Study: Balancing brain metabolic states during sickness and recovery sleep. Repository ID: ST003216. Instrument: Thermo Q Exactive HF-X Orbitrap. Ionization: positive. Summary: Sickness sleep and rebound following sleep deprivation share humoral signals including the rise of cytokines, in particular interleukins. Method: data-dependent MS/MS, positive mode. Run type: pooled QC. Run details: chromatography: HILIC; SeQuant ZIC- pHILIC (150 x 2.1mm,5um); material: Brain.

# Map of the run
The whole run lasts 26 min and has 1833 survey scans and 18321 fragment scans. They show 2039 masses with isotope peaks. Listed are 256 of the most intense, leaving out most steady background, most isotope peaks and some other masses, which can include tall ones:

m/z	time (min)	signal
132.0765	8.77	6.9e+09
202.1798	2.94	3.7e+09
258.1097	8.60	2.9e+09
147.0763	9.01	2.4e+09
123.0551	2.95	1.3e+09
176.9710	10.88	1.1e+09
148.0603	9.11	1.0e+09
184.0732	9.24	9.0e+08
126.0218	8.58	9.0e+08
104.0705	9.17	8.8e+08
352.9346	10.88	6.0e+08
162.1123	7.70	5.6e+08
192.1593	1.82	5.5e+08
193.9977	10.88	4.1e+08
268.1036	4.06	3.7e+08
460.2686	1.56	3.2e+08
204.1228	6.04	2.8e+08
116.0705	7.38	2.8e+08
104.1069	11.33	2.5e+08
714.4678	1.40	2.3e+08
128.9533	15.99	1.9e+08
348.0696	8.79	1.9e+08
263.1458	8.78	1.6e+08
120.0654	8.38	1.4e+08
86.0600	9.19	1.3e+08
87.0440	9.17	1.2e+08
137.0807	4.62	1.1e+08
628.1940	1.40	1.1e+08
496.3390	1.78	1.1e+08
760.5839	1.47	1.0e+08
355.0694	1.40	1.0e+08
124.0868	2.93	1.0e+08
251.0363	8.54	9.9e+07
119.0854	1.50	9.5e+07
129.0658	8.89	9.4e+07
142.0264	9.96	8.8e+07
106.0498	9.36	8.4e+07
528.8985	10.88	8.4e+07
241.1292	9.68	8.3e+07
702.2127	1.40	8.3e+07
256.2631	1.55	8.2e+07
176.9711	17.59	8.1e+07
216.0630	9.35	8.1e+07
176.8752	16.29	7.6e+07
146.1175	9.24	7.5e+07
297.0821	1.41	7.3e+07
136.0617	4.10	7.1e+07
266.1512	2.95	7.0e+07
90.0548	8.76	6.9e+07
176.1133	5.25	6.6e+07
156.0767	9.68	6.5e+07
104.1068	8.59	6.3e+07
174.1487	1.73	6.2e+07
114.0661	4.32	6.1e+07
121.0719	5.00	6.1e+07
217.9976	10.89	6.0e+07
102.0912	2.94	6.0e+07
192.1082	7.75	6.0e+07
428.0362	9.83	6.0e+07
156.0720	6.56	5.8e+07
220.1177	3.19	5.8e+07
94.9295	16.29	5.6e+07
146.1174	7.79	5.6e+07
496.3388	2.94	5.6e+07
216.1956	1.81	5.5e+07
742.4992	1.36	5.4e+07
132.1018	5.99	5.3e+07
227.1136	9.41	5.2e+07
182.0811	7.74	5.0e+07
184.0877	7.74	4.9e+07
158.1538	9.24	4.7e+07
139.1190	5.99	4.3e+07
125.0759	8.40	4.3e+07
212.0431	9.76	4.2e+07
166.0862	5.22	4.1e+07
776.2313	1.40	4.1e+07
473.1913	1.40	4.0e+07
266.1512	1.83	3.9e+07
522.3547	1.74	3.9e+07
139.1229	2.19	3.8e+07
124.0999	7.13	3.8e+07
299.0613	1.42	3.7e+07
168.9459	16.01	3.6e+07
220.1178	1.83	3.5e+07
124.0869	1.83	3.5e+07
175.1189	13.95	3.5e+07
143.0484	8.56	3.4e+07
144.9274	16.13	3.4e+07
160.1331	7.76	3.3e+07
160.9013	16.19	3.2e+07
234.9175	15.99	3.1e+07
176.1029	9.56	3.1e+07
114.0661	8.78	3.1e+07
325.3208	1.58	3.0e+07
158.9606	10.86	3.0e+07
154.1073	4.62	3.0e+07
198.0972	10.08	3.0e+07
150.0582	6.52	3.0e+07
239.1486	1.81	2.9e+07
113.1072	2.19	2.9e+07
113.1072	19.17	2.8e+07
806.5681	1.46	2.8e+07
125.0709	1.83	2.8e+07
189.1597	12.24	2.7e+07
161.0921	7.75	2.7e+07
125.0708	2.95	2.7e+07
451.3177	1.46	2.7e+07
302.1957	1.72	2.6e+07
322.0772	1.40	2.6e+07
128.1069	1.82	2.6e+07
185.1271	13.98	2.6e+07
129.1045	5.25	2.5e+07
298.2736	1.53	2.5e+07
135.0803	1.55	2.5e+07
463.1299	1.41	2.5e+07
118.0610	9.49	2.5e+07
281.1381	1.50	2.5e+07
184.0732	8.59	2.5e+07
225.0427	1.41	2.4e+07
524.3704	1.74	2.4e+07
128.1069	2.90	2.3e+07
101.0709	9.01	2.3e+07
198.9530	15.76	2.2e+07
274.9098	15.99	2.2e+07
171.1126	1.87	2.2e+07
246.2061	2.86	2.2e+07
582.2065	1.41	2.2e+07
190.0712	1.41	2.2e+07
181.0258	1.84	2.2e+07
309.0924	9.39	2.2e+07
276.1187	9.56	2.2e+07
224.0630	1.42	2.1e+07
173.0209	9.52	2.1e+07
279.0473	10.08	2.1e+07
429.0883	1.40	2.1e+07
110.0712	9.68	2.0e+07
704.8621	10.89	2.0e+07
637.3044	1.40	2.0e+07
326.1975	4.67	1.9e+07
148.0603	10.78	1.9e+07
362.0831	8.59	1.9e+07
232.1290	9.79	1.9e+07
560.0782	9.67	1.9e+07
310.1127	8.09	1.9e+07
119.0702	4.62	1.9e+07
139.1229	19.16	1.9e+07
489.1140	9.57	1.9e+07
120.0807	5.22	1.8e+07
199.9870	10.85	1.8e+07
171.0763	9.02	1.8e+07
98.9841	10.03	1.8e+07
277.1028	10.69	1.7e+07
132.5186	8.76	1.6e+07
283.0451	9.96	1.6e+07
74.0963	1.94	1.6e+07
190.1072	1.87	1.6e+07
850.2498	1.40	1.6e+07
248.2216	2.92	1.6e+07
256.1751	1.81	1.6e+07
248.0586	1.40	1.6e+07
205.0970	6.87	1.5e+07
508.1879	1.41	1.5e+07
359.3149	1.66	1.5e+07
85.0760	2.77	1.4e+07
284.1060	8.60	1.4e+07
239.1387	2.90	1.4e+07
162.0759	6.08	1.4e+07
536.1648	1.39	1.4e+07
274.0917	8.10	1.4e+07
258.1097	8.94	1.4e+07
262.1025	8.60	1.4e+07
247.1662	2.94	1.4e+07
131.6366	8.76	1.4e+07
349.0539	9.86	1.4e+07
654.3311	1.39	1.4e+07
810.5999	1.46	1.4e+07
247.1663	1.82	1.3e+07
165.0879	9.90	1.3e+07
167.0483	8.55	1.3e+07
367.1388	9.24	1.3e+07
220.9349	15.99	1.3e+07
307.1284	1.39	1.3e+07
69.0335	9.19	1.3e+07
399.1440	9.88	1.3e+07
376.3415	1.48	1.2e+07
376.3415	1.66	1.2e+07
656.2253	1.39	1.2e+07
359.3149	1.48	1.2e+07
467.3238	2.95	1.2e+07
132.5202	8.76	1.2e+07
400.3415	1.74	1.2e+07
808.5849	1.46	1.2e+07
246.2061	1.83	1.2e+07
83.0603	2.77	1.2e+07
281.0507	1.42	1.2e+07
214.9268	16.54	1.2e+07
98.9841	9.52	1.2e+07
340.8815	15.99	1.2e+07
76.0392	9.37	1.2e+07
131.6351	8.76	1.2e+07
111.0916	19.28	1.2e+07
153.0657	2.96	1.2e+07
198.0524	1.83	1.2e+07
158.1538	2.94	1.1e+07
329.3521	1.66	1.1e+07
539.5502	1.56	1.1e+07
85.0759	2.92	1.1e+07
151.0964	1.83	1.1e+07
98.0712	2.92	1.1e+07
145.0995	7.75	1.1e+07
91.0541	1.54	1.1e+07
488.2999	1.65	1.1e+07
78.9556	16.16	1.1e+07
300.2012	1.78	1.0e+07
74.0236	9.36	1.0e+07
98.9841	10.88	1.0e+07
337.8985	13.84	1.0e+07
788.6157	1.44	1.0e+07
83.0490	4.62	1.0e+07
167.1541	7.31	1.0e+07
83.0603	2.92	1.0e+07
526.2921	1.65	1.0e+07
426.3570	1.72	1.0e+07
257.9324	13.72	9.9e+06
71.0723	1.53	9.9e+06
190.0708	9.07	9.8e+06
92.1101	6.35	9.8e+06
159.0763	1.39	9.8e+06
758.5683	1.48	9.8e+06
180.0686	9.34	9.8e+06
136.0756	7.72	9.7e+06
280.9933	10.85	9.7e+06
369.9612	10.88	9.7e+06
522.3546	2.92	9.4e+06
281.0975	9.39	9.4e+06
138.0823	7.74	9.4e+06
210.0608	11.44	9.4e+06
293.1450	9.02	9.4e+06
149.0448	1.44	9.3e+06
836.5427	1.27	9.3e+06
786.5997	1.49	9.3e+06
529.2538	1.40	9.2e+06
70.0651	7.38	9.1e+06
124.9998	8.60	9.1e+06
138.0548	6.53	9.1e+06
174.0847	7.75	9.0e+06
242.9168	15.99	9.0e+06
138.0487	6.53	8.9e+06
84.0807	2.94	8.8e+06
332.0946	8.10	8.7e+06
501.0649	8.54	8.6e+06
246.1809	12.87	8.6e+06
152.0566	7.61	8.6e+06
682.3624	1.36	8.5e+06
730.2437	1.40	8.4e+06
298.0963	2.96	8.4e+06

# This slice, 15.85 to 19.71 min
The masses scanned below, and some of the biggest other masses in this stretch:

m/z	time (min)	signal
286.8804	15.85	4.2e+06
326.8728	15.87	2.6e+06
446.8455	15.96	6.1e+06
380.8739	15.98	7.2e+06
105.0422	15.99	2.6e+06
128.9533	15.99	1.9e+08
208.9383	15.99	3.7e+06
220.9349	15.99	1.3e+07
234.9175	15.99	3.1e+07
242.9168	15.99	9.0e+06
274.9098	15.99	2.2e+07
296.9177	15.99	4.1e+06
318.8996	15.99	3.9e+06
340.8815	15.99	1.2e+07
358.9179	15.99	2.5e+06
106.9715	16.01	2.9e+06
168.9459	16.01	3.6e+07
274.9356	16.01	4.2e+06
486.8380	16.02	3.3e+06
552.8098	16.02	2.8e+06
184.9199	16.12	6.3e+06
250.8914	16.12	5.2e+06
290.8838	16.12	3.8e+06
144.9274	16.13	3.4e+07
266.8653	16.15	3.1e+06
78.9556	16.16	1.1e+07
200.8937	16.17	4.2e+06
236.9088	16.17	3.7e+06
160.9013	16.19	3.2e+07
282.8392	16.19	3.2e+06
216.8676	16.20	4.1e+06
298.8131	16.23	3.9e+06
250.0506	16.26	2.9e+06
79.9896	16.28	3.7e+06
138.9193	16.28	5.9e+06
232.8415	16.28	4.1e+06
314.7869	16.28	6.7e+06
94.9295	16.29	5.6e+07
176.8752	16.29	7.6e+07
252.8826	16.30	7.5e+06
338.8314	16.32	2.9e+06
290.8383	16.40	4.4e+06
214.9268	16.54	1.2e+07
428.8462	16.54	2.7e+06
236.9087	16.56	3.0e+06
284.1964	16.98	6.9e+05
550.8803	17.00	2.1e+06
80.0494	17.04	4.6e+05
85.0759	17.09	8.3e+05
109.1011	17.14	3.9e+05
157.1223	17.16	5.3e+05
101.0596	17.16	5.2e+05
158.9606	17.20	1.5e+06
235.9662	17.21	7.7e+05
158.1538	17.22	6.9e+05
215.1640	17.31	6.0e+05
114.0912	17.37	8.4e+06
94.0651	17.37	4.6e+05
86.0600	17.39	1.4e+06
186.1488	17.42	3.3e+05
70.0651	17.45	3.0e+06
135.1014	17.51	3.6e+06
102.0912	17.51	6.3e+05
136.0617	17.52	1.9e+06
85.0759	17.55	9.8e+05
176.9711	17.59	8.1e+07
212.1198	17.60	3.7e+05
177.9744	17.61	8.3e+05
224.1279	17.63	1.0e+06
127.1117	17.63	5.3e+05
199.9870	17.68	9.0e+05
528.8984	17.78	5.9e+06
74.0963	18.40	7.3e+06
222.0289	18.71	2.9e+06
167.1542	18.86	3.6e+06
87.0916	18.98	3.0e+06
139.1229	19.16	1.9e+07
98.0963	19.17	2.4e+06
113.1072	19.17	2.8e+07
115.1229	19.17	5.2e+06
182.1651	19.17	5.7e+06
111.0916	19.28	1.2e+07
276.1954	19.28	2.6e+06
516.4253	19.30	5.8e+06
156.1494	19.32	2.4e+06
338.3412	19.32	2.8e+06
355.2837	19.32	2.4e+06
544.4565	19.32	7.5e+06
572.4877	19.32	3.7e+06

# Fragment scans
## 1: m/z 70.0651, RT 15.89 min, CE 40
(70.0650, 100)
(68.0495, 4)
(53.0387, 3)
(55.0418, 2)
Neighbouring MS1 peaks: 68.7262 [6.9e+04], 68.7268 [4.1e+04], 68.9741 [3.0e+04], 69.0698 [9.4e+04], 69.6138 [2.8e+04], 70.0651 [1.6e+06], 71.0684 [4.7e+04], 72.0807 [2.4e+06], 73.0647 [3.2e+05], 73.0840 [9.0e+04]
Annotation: The ion is C4H8N+. (p = 1.00).
Peaks: m/z 53.0387 C4H5+ loss of NH3 | m/z 70.0650 C4H8N+ precursor

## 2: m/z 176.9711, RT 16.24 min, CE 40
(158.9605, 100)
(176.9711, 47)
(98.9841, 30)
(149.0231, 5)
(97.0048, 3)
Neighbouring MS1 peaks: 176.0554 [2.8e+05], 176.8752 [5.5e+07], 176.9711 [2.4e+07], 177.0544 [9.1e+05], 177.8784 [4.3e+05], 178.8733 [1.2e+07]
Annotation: Tentatively Medronic acid, O=P(O)(O)CP(=O)(O)O or a related isomer (CH6O6P2, [M+H]+). (p = 0.52) The spectrum may be mixed.
Ranked candidates for CH6O6P2 [M+H]+: Medronic acid, O=P(O)(O)CP(=O)(O)O 48% | not listed 52%
Peaks: m/z 158.9605 CH5O5P2+ loss of H2O | m/z 176.9711 CH7O6P2+ precursor

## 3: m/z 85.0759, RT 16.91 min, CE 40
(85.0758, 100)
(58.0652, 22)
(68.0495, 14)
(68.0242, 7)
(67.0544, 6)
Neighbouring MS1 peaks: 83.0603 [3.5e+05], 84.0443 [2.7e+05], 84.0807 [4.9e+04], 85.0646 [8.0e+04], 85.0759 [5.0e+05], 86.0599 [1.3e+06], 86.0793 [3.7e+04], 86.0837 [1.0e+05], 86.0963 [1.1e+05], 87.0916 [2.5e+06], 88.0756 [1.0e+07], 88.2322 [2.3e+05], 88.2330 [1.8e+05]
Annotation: C4H9N2+; most likely C4H8N2 as [M+H]+. No structure assigned. (p = 0.97).
Peaks: m/z 58.0652 C3H8N+ loss of HCN | m/z 68.0495 C4H6N+ loss of NH3 | m/z 85.0758 C4H9N2+ precursor

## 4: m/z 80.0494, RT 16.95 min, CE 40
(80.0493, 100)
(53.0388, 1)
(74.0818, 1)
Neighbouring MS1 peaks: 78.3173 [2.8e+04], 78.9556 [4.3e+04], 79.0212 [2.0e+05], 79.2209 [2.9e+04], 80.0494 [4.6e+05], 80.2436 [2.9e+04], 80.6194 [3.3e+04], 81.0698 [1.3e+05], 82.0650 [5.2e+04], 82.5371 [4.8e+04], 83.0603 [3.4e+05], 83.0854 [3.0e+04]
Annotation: The ion is C5H6N+. Another ion of the same compound would help confirm this. (p = 0.98).
Peaks: m/z 53.0388 C4H5+ loss of HCN | m/z 80.0493 C5H6N+ precursor

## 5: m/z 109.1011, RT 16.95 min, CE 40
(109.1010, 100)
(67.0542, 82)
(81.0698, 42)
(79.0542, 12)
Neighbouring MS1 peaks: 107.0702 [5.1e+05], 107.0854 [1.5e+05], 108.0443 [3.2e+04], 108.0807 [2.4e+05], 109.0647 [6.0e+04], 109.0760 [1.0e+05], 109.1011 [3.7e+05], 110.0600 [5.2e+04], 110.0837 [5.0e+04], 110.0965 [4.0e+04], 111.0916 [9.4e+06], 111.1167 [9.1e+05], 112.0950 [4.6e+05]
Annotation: The ion is C8H13+. (p = 1.00).
Peaks: m/z 67.0542 C5H7+ loss of C3H6 | m/z 79.0542 C6H7+ loss of C2H6 | m/z 81.0698 C6H9+ loss of C2H4 | m/z 109.1010 C8H13+ precursor

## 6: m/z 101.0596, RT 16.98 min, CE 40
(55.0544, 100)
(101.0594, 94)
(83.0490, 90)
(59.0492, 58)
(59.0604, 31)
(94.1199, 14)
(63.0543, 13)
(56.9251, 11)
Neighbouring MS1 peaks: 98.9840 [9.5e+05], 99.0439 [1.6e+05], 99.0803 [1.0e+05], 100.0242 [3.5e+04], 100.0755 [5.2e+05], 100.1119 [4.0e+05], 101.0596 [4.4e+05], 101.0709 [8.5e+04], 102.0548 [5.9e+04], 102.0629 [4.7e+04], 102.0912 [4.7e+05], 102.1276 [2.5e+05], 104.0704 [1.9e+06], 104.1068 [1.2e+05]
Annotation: C5H9O2+; most likely C5H8O2 as [M+H]+. No structure assigned. (p = 0.98). Likely class: Lactones.
Ranked candidates for C5H8O2 [M+H]+: Gamma-Valerolactone, CC1CCC(=O)O1 27% | 4-ethyloxetan-2-one, CCC1CC(=O)O1 4% | 5-valerolactone, O=C1CCCCO1 4% | pent-2-enoic acid, CCC=CC(=O)O 4% | not listed 61%
Peaks: m/z 55.0544 C4H7+ loss of CH2O2 | m/z 59.0492 C3H7O+ loss of C2H2O | m/z 83.0490 C5H7O+ loss of H2O | m/z 101.0594 C5H9O2+ precursor

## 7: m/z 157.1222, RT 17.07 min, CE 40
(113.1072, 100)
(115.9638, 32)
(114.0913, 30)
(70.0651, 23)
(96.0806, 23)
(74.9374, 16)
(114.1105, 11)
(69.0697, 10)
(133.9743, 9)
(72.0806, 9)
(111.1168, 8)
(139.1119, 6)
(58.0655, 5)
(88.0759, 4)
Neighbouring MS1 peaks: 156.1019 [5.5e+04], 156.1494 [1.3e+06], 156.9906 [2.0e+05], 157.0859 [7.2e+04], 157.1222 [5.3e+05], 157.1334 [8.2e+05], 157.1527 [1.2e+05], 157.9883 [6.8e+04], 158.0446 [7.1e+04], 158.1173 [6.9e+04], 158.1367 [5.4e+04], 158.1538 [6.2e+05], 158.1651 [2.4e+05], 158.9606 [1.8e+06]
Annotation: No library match. No formula scored well. Fragments with one fitting formula: 139.1119 C9H15O+, 114.0913 C6H12NO+, 113.1072 C6H13N2+, 111.1168 C8H15+, 96.0806 C6H10N+, 69.0697 C5H9+. The spectrum may be mixed.

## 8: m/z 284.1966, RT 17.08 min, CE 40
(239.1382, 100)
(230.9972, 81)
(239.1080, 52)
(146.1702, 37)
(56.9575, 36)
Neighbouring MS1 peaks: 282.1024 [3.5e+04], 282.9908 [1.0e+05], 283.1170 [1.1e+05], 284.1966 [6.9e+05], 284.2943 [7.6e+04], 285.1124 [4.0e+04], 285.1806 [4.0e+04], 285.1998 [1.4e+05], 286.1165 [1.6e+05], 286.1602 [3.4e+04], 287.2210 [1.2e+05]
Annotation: Best ion formula, uncertain: C14H26N3O3+.

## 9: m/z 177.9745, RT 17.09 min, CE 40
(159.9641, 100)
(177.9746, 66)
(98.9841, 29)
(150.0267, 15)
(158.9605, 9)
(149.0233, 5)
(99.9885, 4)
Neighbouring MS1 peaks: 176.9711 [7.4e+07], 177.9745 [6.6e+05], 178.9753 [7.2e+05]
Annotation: The ion is CH7O6P2+. The selected precursor is its M+1 isotope peak.

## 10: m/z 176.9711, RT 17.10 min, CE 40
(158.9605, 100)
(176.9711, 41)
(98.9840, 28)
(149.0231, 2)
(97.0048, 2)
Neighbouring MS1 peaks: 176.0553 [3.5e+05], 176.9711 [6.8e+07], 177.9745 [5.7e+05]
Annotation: Tentatively Medronic acid, O=P(O)(O)CP(=O)(O)O or a related isomer (CH6O6P2, [M+H]+). (p = 0.53). Likely class: Organic phosphonic acids and derivatives.
Ranked candidates for CH6O6P2 [M+H]+: Medronic acid, O=P(O)(O)CP(=O)(O)O 47% | not listed 53%
Peaks: m/z 158.9605 CH5O5P2+ loss of H2O | m/z 176.9711 CH7O6P2+ precursor

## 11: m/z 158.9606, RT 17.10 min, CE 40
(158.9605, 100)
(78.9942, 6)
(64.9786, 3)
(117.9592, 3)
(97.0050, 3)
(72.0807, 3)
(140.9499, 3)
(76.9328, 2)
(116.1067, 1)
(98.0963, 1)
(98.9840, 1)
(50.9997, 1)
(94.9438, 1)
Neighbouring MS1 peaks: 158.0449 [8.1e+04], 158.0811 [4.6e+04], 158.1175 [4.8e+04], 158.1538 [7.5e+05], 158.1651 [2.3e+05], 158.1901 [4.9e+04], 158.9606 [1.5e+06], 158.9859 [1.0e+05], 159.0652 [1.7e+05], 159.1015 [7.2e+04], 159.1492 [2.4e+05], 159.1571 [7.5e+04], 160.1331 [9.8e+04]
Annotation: The ion is CH5O5P2+. Another ion of the same compound would help confirm this.

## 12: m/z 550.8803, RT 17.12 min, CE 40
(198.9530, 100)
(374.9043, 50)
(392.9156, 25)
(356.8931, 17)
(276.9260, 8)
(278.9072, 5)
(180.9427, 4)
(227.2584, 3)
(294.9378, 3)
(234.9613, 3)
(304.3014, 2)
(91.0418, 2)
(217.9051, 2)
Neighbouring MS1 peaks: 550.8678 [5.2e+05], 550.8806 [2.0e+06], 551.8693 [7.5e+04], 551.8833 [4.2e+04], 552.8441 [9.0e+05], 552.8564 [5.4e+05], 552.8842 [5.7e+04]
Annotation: Reads as inorganic or metal-containing ion. (p = 0.80)

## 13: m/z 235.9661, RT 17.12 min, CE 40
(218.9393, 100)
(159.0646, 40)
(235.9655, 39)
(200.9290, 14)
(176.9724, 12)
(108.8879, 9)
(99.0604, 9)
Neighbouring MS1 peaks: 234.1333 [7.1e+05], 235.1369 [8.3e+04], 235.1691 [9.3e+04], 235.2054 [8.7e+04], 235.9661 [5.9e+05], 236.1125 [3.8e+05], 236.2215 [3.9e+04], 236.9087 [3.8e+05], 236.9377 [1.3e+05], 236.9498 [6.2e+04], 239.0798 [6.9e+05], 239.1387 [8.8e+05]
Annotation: Reads as inorganic or metal-containing ion. (p = 0.80)

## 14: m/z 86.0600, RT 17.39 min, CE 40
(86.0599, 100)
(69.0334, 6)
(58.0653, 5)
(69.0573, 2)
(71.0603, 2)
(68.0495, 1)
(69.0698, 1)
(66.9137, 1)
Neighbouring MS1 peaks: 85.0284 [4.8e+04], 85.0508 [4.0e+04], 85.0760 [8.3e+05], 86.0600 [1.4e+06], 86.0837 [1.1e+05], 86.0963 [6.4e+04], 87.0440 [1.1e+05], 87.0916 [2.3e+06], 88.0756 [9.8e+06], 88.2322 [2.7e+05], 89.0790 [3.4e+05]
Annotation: The ion is C4H8NO+. (p = 1.00).
Peaks: m/z 58.0653 C3H8N+ loss of CO | m/z 68.0495 C4H6N+ loss of H2O | m/z 69.0334 C4H5O+ loss of NH3 | m/z 86.0599 C4H8NO+ precursor

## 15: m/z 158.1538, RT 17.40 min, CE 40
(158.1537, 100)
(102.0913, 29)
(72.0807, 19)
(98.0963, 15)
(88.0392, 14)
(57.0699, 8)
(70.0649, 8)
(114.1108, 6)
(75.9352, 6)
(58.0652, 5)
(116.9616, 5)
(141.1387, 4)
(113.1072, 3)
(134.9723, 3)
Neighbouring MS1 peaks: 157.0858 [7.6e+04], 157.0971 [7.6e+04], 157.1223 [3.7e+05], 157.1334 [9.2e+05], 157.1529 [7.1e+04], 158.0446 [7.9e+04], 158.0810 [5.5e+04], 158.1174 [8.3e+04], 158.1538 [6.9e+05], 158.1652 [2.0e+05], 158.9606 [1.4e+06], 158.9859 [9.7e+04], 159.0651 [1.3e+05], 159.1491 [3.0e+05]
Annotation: The ion is C9H20NO+. (p = 0.98).
Peaks: m/z 57.0699 C4H9+ | m/z 58.0652 C3H8N+ | m/z 70.0649 C4H8N+ loss of C5H12O | m/z 72.0807 C4H10N+ loss of C5H10O | m/z 98.0963 C6H12N+ loss of C3H8O | m/z 102.0913 C5H12NO+ loss of C4H8 | m/z 158.1537 C9H20NO+ precursor

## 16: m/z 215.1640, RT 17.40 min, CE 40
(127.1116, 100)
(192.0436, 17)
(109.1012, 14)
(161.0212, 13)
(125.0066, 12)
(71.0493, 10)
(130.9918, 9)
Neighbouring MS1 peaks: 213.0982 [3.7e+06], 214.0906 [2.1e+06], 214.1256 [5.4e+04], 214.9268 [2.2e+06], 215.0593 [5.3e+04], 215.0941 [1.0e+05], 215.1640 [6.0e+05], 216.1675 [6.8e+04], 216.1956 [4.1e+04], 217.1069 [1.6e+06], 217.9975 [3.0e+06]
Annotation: The ion is C12H23O3+. (p = 0.96).
Peaks: m/z 71.0493 C4H7O+ | m/z 109.1012 C8H13+ | m/z 127.1116 C8H15O+ loss of C4H8O2

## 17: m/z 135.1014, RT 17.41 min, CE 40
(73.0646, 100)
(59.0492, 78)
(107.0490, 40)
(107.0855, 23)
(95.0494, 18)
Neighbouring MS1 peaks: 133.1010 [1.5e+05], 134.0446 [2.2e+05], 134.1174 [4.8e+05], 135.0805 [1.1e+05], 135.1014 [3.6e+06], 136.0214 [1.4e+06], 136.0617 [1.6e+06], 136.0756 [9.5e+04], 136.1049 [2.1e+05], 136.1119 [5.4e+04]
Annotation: The ion is C6H15O3+. (p = 1.00).
Peaks: m/z 59.0492 C3H7O+ loss of C3H8O2 | m/z 73.0646 C4H9O+ loss of C2H6O2

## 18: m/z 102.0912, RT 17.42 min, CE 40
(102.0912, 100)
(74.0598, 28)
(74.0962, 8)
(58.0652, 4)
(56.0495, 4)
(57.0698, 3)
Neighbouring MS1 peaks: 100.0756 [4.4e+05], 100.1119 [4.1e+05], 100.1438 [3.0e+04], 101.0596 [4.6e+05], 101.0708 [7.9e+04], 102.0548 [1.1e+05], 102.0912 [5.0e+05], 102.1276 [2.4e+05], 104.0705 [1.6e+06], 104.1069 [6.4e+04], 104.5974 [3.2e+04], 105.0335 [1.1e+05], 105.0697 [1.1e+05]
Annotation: The ion is C5H12NO+. (p = 1.00). Likely class: Carboxylic acids and derivatives.
Peaks: m/z 56.0495 C3H6N+ loss of C2H6O | m/z 57.0698 C4H9+ loss of CH3NO | m/z 58.0652 C3H8N+ loss of C2H4O | m/z 74.0598 C3H8NO+ loss of C2H4 | m/z 74.0962 C4H12N+ loss of CO | m/z 102.0912 C5H12NO+ precursor

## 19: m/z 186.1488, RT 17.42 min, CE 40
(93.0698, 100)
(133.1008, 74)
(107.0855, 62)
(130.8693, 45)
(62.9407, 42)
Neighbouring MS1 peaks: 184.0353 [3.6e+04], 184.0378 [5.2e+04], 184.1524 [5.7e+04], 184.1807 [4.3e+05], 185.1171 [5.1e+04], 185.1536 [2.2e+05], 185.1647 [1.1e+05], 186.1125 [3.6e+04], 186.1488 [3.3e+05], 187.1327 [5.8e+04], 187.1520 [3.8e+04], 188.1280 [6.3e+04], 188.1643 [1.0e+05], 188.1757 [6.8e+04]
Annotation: The ion is C10H20NO2+. (p = 0.99).
Peaks: m/z 93.0698 C7H9+ | m/z 107.0855 C8H11+ | m/z 133.1008 C10H13+ loss of 2 H2O + NH3

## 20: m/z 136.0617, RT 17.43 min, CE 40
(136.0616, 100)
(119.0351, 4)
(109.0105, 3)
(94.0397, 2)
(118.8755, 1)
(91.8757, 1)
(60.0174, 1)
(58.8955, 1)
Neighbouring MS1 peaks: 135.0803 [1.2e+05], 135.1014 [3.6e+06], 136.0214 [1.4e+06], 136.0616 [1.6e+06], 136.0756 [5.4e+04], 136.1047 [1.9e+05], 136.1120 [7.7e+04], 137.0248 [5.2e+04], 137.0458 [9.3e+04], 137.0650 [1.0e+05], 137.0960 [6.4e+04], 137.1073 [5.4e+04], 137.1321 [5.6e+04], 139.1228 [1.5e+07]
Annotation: The ion is C5H6N5+. (p = 1.00). Likely class: Imidazopyrimidines.
Peaks: m/z 94.0397 C4H4N3+ loss of CH2N2 | m/z 119.0351 C5H3N4+ loss of NH3 | m/z 136.0616 C5H6N5+ precursor

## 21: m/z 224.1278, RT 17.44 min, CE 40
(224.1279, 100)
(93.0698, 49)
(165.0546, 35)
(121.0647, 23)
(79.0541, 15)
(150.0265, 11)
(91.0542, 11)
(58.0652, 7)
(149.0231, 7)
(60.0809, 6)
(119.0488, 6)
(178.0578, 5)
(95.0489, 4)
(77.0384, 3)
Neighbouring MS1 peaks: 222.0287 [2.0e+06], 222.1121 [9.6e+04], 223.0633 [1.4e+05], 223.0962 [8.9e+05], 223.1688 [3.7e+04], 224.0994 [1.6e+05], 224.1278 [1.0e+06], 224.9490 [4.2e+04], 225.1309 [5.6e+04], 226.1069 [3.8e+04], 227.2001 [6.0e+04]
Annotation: The ion is C12H18NO3+. (p = 1.00).
Ranked candidates for C12H18NO3 [M]+: tyrosine betaine, C[N+](C)(C)C(Cc1ccc(O)cc1)C(=O)O 10% | C[N+](C)(C)CC(OC(=O)O)c1ccccc1 (in silico) 5% | not listed 85%
Peaks: m/z 58.0652 C3H8N+ | m/z 60.0809 C3H10N+ | m/z 77.0384 C6H5+ | m/z 79.0541 C6H7+ | m/z 91.0542 C7H7+ | m/z 93.0698 C7H9+ | m/z 95.0489 C6H7O+ | m/z 119.0488 C8H7O+ | m/z 121.0647 C8H9O+ | m/z 165.0546 C9H9O3+ loss of C3H9N | m/z 224.1279 C12H18NO3+ precursor

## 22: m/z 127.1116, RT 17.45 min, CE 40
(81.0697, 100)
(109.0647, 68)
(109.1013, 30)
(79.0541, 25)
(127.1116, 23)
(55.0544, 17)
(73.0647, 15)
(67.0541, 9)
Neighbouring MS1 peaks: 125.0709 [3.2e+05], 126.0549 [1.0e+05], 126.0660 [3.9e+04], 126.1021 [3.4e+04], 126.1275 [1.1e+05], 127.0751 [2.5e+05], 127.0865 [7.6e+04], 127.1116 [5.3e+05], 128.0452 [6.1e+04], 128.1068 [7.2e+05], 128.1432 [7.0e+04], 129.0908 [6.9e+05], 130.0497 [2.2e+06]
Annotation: C8H15O+; most likely C8H14O as [M+H]+. No structure assigned. (p = 0.92).
Peaks: m/z 55.0544 C4H7+ loss of C4H8O | m/z 67.0541 C5H7+ loss of C3H8O | m/z 73.0647 C4H9O+ loss of C4H6 | m/z 79.0541 C6H7+ | m/z 81.0697 C6H9+ loss of C2H6O | m/z 109.1013 C8H13+ loss of H2O | m/z 127.1116 C8H15O+ precursor

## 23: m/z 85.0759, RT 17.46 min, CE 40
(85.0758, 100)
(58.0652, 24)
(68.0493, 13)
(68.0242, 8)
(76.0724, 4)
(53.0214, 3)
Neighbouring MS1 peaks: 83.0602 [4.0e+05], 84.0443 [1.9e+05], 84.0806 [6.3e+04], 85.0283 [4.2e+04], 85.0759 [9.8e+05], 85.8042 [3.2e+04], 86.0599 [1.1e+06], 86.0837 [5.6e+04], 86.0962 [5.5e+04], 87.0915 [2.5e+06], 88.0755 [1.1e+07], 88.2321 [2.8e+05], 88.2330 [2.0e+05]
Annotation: C4H9N2+; most likely C4H8N2 as [M+H]+. No structure assigned. (p = 0.96).
Peaks: m/z 58.0652 C3H8N+ loss of HCN | m/z 68.0493 C4H6N+ loss of NH3 | m/z 85.0758 C4H9N2+ precursor

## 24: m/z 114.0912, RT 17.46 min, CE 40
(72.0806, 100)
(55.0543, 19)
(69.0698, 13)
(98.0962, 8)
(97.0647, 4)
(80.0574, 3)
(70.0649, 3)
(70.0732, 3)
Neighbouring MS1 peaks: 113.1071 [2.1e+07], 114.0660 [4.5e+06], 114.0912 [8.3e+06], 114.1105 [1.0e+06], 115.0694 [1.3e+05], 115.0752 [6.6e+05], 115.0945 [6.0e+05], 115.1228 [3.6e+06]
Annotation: The ion is C6H12NO+. (p = 0.99).
Peaks: m/z 55.0543 C4H7+ loss of C2H5NO | m/z 69.0698 C5H9+ loss of CH3NO | m/z 72.0806 C4H10N+ loss of C2H2O

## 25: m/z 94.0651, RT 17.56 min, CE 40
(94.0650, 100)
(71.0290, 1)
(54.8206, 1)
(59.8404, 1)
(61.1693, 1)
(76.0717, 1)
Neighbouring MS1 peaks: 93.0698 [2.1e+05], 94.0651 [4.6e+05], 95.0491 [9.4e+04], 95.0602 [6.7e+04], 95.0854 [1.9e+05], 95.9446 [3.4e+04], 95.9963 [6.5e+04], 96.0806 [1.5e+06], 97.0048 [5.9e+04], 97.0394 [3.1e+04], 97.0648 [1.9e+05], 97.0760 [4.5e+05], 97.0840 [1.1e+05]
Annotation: Best ion formula, uncertain: C6H8N+. May be an in-source fragment.

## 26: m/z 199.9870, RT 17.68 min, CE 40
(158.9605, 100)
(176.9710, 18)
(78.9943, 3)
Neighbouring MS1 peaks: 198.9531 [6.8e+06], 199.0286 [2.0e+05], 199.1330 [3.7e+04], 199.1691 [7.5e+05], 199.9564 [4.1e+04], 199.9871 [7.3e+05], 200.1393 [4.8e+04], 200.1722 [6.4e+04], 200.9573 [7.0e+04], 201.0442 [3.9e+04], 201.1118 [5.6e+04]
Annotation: Best ion formula, uncertain: C3H8NO5P2+. (p = 0.70).
Peaks: m/z 158.9605 CH5O5P2+ loss of C2H3N

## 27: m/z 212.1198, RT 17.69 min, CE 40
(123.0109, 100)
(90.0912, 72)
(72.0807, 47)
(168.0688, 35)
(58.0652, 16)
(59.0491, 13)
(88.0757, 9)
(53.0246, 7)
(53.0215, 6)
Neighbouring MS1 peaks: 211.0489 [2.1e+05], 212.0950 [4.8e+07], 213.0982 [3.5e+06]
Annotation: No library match. No formula scored well. Fragments with one fitting formula: 72.0807 C4H10N+, 58.0652 C3H8N+. The spectrum may be mixed.

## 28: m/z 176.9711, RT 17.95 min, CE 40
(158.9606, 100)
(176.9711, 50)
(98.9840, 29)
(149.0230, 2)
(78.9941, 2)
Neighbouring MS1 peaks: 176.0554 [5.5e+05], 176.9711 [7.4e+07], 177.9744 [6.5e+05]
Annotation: Tentatively Medronic acid, O=P(O)(O)CP(=O)(O)O or a related isomer (CH6O6P2, [M+H]+). (p = 0.53). Likely class: Organic phosphonic acids and derivatives.
Ranked candidates for CH6O6P2 [M+H]+: Medronic acid, O=P(O)(O)CP(=O)(O)O 47% | not listed 53%
Peaks: m/z 158.9606 CH5O5P2+ loss of H2O | m/z 176.9711 CH7O6P2+ precursor

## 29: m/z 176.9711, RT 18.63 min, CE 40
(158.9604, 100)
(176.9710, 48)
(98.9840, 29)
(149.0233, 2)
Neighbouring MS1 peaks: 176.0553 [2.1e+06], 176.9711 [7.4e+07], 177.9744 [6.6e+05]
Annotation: Tentatively Medronic acid, O=P(O)(O)CP(=O)(O)O or a related isomer (CH6O6P2, [M+H]+). (p = 0.53). Likely class: Organic phosphonic acids and derivatives.
Ranked candidates for CH6O6P2 [M+H]+: Medronic acid, O=P(O)(O)CP(=O)(O)O 47% | not listed 53%
Peaks: m/z 158.9604 CH5O5P2+ loss of H2O | m/z 176.9710 CH7O6P2+ precursor

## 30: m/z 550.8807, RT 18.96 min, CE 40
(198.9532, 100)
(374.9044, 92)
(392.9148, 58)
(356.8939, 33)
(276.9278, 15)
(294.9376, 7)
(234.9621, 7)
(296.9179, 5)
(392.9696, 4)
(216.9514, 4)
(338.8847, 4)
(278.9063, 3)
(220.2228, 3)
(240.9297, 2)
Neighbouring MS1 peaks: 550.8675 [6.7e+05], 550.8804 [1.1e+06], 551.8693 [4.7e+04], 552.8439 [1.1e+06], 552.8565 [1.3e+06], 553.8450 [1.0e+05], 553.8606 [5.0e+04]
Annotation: Reads as inorganic or metal-containing ion. (p = 0.80)

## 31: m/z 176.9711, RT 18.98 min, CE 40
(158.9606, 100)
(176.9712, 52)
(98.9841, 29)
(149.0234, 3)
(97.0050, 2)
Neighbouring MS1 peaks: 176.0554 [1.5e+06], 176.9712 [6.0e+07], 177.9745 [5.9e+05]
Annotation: Tentatively Medronic acid, O=P(O)(O)CP(=O)(O)O or a related isomer (CH6O6P2, [M+H]+). (p = 0.53). Likely class: Organic phosphonic acids and derivatives.
Ranked candidates for CH6O6P2 [M+H]+: Medronic acid, O=P(O)(O)CP(=O)(O)O 47% | not listed 53%
Peaks: m/z 158.9606 CH5O5P2+ loss of H2O | m/z 176.9712 CH7O6P2+ precursor

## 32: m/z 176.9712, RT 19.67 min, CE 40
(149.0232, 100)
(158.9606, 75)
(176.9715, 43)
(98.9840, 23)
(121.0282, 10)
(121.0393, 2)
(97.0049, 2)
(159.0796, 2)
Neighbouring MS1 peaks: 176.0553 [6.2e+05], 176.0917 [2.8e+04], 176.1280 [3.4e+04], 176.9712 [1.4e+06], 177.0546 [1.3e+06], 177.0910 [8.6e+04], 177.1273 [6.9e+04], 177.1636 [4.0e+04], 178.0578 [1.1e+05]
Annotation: Best ion formula, uncertain: CH7O6P2+. The call may need more than this one scan. The spectrum may be mixed.

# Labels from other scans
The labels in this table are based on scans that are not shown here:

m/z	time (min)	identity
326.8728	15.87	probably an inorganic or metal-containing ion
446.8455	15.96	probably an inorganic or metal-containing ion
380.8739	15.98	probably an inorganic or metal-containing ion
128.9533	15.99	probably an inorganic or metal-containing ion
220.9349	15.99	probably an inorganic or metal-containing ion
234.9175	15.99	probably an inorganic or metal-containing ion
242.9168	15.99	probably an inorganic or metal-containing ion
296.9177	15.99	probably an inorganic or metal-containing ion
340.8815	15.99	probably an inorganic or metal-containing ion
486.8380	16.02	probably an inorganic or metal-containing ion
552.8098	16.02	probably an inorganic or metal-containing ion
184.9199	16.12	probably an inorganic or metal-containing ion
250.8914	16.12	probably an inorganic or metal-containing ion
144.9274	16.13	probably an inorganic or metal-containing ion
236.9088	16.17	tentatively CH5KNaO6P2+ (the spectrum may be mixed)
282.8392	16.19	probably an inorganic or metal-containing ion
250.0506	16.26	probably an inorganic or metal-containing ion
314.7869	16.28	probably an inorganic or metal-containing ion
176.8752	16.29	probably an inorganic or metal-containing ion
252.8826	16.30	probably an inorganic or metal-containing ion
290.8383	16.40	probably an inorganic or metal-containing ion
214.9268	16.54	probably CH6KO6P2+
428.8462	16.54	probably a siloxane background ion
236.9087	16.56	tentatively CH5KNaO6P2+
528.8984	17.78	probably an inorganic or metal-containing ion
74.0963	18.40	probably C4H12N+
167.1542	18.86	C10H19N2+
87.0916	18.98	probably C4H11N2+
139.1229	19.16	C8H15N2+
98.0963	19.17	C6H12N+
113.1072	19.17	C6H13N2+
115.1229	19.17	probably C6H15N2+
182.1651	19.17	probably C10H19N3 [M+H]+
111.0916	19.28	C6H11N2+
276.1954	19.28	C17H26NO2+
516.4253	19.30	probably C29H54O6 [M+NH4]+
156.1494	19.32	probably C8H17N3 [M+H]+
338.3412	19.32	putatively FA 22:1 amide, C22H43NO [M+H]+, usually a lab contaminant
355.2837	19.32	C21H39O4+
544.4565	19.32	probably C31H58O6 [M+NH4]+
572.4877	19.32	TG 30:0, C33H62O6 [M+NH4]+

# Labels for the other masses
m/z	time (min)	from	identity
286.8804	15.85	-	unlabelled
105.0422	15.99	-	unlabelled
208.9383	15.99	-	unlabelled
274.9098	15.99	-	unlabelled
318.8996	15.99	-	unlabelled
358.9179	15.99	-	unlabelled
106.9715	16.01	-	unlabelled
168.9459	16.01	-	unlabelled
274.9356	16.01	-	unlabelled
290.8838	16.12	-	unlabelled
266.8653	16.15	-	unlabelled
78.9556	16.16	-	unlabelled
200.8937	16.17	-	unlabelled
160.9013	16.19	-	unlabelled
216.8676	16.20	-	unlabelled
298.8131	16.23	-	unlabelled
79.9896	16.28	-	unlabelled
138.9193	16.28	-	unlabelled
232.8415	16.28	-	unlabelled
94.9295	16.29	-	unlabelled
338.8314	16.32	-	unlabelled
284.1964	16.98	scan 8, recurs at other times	tentatively C14H26N3O3+ (perhaps background, or a peak's tail)
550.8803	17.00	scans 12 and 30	probably an inorganic or metal-containing ion
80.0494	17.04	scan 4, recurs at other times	probably C5H6N+ (perhaps background, or a peak's tail)
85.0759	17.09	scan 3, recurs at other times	probably C4H8N2 [M+H]+ (perhaps background, or a peak's tail)
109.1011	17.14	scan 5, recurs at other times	C8H13+ (perhaps background, or a peak's tail)
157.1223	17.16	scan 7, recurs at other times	unlabelled (perhaps background, or a peak's tail)
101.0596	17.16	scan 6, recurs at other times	probably C5H8O2 [M+H]+ (perhaps background, or a peak's tail)
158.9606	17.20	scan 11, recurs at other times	probably CH5O5P2+ (perhaps background, or a peak's tail)
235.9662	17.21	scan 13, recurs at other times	probably an inorganic or metal-containing ion (perhaps background, or a peak's tail)
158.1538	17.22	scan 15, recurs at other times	C9H20NO+ (perhaps background, or a peak's tail)
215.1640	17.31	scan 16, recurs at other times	C12H23O3+ (perhaps background, or a peak's tail)
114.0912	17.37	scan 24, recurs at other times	C6H12NO+ (perhaps background, or a peak's tail)
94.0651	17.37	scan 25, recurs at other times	tentatively C6H8N+ (perhaps background, or a peak's tail)
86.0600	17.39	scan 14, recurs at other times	C4H8NO+ (perhaps background, or a peak's tail)
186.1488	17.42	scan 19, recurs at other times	C10H20NO2+ (perhaps background, or a peak's tail)
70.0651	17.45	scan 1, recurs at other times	C4H8N+ (perhaps background, or a peak's tail)
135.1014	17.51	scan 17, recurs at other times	C6H15O3+ (perhaps background, or a peak's tail)
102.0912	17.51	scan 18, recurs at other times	C5H12NO+ (perhaps background, or a peak's tail)
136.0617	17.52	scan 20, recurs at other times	C5H6N5+ (perhaps background, or a peak's tail)
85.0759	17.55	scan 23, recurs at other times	probably C4H8N2 [M+H]+ (perhaps background, or a peak's tail)
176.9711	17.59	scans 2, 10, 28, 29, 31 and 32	tentatively Medronic acid or an isomer, CH6O6P2 [M+H]+ (the spectrum may be mixed)
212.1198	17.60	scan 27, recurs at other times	unlabelled (perhaps background, or a peak's tail)
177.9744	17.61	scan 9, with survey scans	probably an isotope peak of 176.9711
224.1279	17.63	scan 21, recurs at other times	C12H18NO3+ (perhaps background, or a peak's tail)
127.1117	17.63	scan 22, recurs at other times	probably C8H14O [M+H]+ (perhaps background, or a peak's tail)
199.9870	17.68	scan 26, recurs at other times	tentatively C3H8NO5P2+ (perhaps background, or a peak's tail)
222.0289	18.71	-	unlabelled